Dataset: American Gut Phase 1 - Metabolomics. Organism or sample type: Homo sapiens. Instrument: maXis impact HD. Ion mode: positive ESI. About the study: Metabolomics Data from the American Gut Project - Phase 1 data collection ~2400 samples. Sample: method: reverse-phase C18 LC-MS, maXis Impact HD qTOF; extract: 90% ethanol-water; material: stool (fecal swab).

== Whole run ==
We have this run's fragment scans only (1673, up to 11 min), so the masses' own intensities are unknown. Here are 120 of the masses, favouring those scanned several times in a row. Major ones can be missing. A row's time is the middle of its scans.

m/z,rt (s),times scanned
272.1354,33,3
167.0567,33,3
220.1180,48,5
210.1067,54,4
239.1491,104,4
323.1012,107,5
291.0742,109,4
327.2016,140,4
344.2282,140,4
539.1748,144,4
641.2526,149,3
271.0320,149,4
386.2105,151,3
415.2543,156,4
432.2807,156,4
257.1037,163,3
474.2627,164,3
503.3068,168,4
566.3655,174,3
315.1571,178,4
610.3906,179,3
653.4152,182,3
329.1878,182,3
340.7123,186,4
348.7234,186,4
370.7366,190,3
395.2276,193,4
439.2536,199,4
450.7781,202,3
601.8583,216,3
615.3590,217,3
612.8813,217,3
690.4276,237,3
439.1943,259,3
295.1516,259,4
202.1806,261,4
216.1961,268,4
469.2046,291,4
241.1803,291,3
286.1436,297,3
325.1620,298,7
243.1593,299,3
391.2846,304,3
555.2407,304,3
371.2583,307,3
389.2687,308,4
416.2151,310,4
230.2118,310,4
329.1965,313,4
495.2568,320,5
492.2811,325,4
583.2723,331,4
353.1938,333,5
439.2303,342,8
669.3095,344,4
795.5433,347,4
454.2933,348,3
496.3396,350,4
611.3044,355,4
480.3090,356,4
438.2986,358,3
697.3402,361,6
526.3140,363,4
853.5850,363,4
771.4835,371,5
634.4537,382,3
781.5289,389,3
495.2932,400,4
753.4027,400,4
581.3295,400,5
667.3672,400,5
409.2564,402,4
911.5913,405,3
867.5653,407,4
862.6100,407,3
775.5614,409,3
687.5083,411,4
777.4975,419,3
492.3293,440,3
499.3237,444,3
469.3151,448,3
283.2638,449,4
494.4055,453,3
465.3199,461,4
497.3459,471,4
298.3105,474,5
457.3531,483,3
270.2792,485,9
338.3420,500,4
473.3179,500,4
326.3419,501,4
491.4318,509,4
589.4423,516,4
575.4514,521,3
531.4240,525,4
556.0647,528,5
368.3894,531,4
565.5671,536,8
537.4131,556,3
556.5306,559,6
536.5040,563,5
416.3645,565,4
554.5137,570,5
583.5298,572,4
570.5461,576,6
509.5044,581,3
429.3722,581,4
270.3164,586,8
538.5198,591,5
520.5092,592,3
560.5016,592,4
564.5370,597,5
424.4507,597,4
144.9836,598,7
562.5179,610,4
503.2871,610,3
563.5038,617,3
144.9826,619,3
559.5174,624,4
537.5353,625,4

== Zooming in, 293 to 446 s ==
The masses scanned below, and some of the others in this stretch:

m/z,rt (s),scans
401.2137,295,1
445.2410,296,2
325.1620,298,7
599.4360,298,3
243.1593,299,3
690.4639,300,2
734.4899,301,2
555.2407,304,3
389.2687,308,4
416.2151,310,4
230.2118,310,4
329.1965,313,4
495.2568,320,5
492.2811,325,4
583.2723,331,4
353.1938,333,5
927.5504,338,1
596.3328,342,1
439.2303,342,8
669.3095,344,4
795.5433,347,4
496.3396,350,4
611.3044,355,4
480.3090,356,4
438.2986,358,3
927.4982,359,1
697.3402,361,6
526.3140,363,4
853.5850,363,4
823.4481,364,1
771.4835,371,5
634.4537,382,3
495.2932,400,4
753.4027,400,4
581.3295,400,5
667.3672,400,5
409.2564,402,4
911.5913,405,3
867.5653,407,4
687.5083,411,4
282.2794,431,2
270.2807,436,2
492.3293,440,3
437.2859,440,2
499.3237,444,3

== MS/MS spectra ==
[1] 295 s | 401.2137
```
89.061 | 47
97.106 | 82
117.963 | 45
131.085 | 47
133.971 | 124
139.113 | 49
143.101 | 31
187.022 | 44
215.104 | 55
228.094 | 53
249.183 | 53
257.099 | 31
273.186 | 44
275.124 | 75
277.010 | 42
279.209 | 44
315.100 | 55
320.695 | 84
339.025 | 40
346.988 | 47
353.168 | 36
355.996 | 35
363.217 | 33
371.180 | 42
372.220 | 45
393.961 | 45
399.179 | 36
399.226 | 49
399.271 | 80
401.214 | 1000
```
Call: Composition C18H34NaO8+; not identified further. A better scan would help confirm this.

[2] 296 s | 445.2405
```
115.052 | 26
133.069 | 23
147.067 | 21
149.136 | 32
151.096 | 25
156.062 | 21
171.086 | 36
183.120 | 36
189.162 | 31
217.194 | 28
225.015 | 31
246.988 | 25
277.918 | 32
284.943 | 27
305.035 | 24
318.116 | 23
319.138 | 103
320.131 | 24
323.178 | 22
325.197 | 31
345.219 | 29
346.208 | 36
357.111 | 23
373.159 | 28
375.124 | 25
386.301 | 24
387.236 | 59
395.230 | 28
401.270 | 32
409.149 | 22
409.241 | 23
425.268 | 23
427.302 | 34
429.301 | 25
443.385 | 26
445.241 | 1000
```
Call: Composition C20H38NaO9+; not identified further. A better scan would help confirm this.

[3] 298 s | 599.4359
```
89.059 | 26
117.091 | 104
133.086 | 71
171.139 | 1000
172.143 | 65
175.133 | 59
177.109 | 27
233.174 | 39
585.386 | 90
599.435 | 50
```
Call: [M+H]+ of C30H62O11; a weak lead is PPG (10), CC(O)COC(C)COC(C)COC(C)COC(C)COC(C)COC(C)COC(C)COC(C)COC(C)CO or something close to it. A better scan would help confirm this. (p = 0.70).
Fragment ions:
117.091: C6H13O2+
171.139: C10H19O2+
175.133: C9H19O3+
599.435: C30H63O11+ (precursor)
Chance of each structure for C30H62O11 [M+H]+:
PPG (10), CC(O)COC(C)COC(C)COC(C)COC(C)COC(C)COC(C)COC(C)COC(C)COC(C)CO (0.42)
CC(O)COC(C)COC(C)COC(C)COC(C)COCC(C)OCC(C)OCC(C)OCC(C)OCC(C)O (0.14)
something else (0.44)

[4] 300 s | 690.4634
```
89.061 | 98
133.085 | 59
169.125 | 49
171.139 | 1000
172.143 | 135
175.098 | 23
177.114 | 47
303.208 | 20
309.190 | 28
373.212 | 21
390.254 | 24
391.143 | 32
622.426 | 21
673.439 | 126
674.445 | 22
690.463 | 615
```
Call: Likely CCCCCCCC(=O)OCCOCCOCCOCCOCCOCCOCCOCCOCCOCCOCCOCCO (C32H64O14, [M+NH4]+). (p = 0.75). Class: Fatty Acyls.
Fragment ions:
171.139: C10H19O2+
673.439: C32H65O14+ (NH3 lost)
690.463: C32H68NO14+ (precursor)
Chance of each structure for C32H64O14 [M+NH4]+:
CCCCCCCC(=O)OCCOCCOCCOCCOCCOCCOCCOCCOCCOCCOCCOCCO (0.75)
something else (0.25)

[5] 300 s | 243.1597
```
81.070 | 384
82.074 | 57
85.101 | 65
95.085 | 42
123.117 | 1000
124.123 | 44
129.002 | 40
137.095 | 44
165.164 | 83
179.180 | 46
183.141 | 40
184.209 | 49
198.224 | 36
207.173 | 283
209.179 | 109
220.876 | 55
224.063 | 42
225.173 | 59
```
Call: Likely formula C13H22O4 ([M+H]+, ion C13H23O4+). A better scan would help confirm this. (p = 0.88).
Fragment ions:
81.070: C6H9+
85.101: C6H13+
123.117: C9H15+
137.095: C9H13O+
165.164: C12H21+ (CH2O4 lost)

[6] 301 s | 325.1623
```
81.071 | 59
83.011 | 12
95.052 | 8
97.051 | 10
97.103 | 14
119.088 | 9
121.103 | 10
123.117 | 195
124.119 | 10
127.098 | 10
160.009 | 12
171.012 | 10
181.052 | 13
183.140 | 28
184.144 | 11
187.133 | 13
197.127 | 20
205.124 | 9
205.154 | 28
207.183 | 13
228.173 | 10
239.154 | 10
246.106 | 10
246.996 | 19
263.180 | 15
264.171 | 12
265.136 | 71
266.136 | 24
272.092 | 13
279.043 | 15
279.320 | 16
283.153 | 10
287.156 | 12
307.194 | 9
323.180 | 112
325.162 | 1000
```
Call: Tentative composition C15H26NaO6+.

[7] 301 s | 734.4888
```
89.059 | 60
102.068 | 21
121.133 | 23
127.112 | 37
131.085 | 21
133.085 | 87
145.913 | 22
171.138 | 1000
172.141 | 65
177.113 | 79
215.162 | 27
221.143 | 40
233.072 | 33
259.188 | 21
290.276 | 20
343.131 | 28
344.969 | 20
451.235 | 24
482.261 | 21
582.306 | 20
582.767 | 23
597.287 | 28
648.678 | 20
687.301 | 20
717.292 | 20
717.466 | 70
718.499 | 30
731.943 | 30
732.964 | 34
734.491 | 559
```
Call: Likely CCCCCCCC(=O)OCCOCCOCCOCCOCCOCCOCCOCCOCCOCCOCCOCCOCCO (C34H68O15, [M+NH4]+). (p = 0.71).
Fragment ions:
89.059: C4H9O2+
171.138: C10H19O2+
177.113: C8H17O4+
717.466: C34H69O15+ (NH3 lost)
734.491: C34H72NO15+ (precursor)
Chance of each structure for C34H68O15 [M+NH4]+:
CCCCCCCC(=O)OCCOCCOCCOCCOCCOCCOCCOCCOCCOCCOCCOCCOCCO (0.71)
CCCCC(CC)C(=O)OCCOCCOCCOCCOCCOCCOCCOCCOCCOCCOCCOCCOCCO (0.04)
something else (0.25)

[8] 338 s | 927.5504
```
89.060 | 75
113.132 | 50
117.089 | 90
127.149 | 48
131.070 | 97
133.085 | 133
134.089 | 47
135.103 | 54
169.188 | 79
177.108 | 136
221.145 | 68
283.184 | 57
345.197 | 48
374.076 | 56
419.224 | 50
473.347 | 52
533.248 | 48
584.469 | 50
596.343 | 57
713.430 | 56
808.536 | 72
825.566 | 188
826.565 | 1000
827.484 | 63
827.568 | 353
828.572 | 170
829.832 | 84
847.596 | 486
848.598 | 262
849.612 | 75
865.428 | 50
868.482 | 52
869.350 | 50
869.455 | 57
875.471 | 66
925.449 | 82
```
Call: Precursor loses SO3 to 847.596. Fragments with one fitting formula: 113.132 C8H17+, 89.060 C4H9O2+.

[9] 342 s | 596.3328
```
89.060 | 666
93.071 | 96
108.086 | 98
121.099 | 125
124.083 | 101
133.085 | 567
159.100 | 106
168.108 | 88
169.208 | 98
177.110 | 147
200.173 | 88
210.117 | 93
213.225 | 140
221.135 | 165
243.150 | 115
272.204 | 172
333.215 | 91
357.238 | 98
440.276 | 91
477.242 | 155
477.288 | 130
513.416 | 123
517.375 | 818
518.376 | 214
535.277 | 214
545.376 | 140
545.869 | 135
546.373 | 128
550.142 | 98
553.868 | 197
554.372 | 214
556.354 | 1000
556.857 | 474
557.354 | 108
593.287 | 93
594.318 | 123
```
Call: Fragments with one fitting formula: 93.071 C7H9+, 89.060 C4H9O2+. Often a marker: 89.060 (polyethylene glycol unit); isomers are possible.

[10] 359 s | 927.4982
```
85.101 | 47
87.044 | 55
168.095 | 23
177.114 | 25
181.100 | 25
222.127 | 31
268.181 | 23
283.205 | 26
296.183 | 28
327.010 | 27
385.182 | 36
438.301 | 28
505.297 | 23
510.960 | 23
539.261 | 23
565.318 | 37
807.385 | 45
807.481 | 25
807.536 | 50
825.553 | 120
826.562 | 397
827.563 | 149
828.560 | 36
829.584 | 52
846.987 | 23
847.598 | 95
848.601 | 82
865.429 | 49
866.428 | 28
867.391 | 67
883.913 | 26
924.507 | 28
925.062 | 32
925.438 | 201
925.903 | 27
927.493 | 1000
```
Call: Fragments with one fitting formula: 87.044 C4H7O2+, 85.101 C6H13+.

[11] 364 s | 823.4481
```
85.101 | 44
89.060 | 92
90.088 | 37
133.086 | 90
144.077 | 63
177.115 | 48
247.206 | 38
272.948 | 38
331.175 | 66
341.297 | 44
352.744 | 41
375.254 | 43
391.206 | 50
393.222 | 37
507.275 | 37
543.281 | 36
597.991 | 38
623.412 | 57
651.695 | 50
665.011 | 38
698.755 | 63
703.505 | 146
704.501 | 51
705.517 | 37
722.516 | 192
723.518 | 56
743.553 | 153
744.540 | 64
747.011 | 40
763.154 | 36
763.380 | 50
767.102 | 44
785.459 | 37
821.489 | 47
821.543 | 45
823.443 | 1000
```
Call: Fragments with one fitting formula: 89.060 C4H9O2+, 85.101 C6H13+. Often a marker: 89.060 (polyethylene glycol unit); isomers are possible.

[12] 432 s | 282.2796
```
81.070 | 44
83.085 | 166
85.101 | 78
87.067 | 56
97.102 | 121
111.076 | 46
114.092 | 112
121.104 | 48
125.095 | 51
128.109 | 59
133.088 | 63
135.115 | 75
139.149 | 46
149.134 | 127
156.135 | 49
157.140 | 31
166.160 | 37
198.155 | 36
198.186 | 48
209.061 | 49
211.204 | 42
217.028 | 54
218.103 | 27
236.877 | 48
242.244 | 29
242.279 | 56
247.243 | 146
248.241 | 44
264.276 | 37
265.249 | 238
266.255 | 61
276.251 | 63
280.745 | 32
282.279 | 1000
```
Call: Composition C18H36NO+; not identified further.

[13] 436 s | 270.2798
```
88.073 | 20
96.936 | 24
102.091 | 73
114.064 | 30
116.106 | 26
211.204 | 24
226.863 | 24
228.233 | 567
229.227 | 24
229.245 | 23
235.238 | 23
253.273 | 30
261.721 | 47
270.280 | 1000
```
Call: Likely formula C17H35NO ([M+H]+, ion C17H36NO+). A better scan would help confirm this. (p = 0.80).
Fragment ions:
102.091: C5H12NO+
116.106: C6H14NO+
228.233: C14H30NO+ (C3H6 lost)
270.280: C17H36NO+ (precursor)
Chance of each structure for C17H35NO [M+H]+:
N-dodecylpentanamide, CCCCCCCCCCCCNC(=O)CCCC (0.04)
N-propyltetradecanamide, CCCCCCCCCCCCCC(=O)NCCC (0.03)
N-(propan-2-yl)tetradecanamide, CCCCCCCCCCCCCC(=O)NC(C)C (0.03)
something else (0.90)

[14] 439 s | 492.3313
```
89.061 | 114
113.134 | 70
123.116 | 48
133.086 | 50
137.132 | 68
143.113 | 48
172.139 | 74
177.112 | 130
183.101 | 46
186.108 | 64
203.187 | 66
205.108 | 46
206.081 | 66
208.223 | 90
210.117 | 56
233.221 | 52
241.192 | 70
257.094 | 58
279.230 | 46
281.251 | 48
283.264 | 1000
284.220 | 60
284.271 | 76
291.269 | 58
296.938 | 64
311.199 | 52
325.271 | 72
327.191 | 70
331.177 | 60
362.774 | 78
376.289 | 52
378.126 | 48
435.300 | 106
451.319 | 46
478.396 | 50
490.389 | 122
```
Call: Tentative composition C28H46NO6+. (p = 0.57).
Fragment ions:
123.116: C9H15+
137.132: C10H17+
205.108: C9H17O5+
206.081: C11H12NO3+
283.264: C18H35O2+
291.269: C20H35O+
435.300: C25H41NO5+•

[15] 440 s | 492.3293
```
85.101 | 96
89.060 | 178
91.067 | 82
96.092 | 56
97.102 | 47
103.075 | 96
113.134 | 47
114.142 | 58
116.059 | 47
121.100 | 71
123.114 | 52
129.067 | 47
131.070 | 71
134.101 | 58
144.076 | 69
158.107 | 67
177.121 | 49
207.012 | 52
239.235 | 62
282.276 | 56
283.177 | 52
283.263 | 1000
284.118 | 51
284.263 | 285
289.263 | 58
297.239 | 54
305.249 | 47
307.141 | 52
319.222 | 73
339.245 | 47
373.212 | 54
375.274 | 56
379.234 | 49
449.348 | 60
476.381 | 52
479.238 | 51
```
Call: Tentative composition C28H46NO6+. A better scan would help confirm this. (p = 0.75).
Fragment ions:
85.101: C6H13+
97.102: C7H13+
103.075: C5H11O2+
131.070: C6H11O3+
283.263: C18H35O2+
305.249: C20H33O2+
375.274: C20H39O6+

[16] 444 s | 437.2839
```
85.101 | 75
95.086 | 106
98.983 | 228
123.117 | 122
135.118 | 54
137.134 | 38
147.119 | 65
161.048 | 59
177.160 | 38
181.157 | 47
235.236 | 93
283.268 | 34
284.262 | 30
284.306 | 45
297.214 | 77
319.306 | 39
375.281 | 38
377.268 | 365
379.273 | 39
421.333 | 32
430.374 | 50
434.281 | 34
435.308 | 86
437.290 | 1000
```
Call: Fragments with one fitting formula: 137.134 C10H17+, 123.117 C9H15+, 95.086 C7H11+, 85.101 C6H13+.

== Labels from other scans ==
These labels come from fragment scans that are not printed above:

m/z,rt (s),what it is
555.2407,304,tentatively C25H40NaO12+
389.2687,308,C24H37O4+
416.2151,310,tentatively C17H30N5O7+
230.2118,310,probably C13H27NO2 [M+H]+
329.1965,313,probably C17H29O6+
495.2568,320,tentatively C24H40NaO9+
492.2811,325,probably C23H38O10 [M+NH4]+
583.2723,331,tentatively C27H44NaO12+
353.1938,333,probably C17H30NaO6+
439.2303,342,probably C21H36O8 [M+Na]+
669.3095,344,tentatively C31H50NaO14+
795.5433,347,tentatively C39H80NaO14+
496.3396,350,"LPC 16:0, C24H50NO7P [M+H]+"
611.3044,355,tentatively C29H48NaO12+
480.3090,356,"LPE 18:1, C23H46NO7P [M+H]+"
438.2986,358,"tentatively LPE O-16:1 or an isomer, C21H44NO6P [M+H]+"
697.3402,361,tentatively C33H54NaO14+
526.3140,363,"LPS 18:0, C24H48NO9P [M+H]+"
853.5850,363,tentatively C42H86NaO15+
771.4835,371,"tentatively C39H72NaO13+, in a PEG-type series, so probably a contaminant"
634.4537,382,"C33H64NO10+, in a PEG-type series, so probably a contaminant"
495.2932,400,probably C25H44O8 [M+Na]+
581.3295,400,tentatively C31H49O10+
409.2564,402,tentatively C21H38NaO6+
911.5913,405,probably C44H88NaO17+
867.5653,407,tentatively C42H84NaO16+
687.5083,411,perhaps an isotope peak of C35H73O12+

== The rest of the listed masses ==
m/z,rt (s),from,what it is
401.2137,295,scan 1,probably C18H34NaO8+
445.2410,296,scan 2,probably C20H38NaO9+
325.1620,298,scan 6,tentatively C15H26NaO6+
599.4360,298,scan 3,"tentatively PPG (10) or an isomer, C30H62O11 [M+H]+, usually a lab contaminant"
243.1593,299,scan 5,probably C13H22O4 [M+H]+
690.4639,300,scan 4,"likely CCCCCCCC(=O)OCCOCCOCCOCCOCCOCCOCCOCCOCCOCCOCCOCCO, C32H64O14 [M+NH4]+, usually a lab contaminant"
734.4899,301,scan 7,"likely CCCCCCCC(=O)OCCOCCOCCOCCOCCOCCOCCOCCOCCOCCOCCOCCOCCO, C34H68O15 [M+NH4]+, usually a lab contaminant"
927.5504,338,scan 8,not assigned
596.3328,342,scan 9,not assigned
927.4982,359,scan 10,not assigned
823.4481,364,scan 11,not assigned
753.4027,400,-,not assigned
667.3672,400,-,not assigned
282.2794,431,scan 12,probably C18H36NO+
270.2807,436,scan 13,probably C17H35NO [M+H]+
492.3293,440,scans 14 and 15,tentatively C28H46NO6+
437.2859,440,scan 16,not assigned
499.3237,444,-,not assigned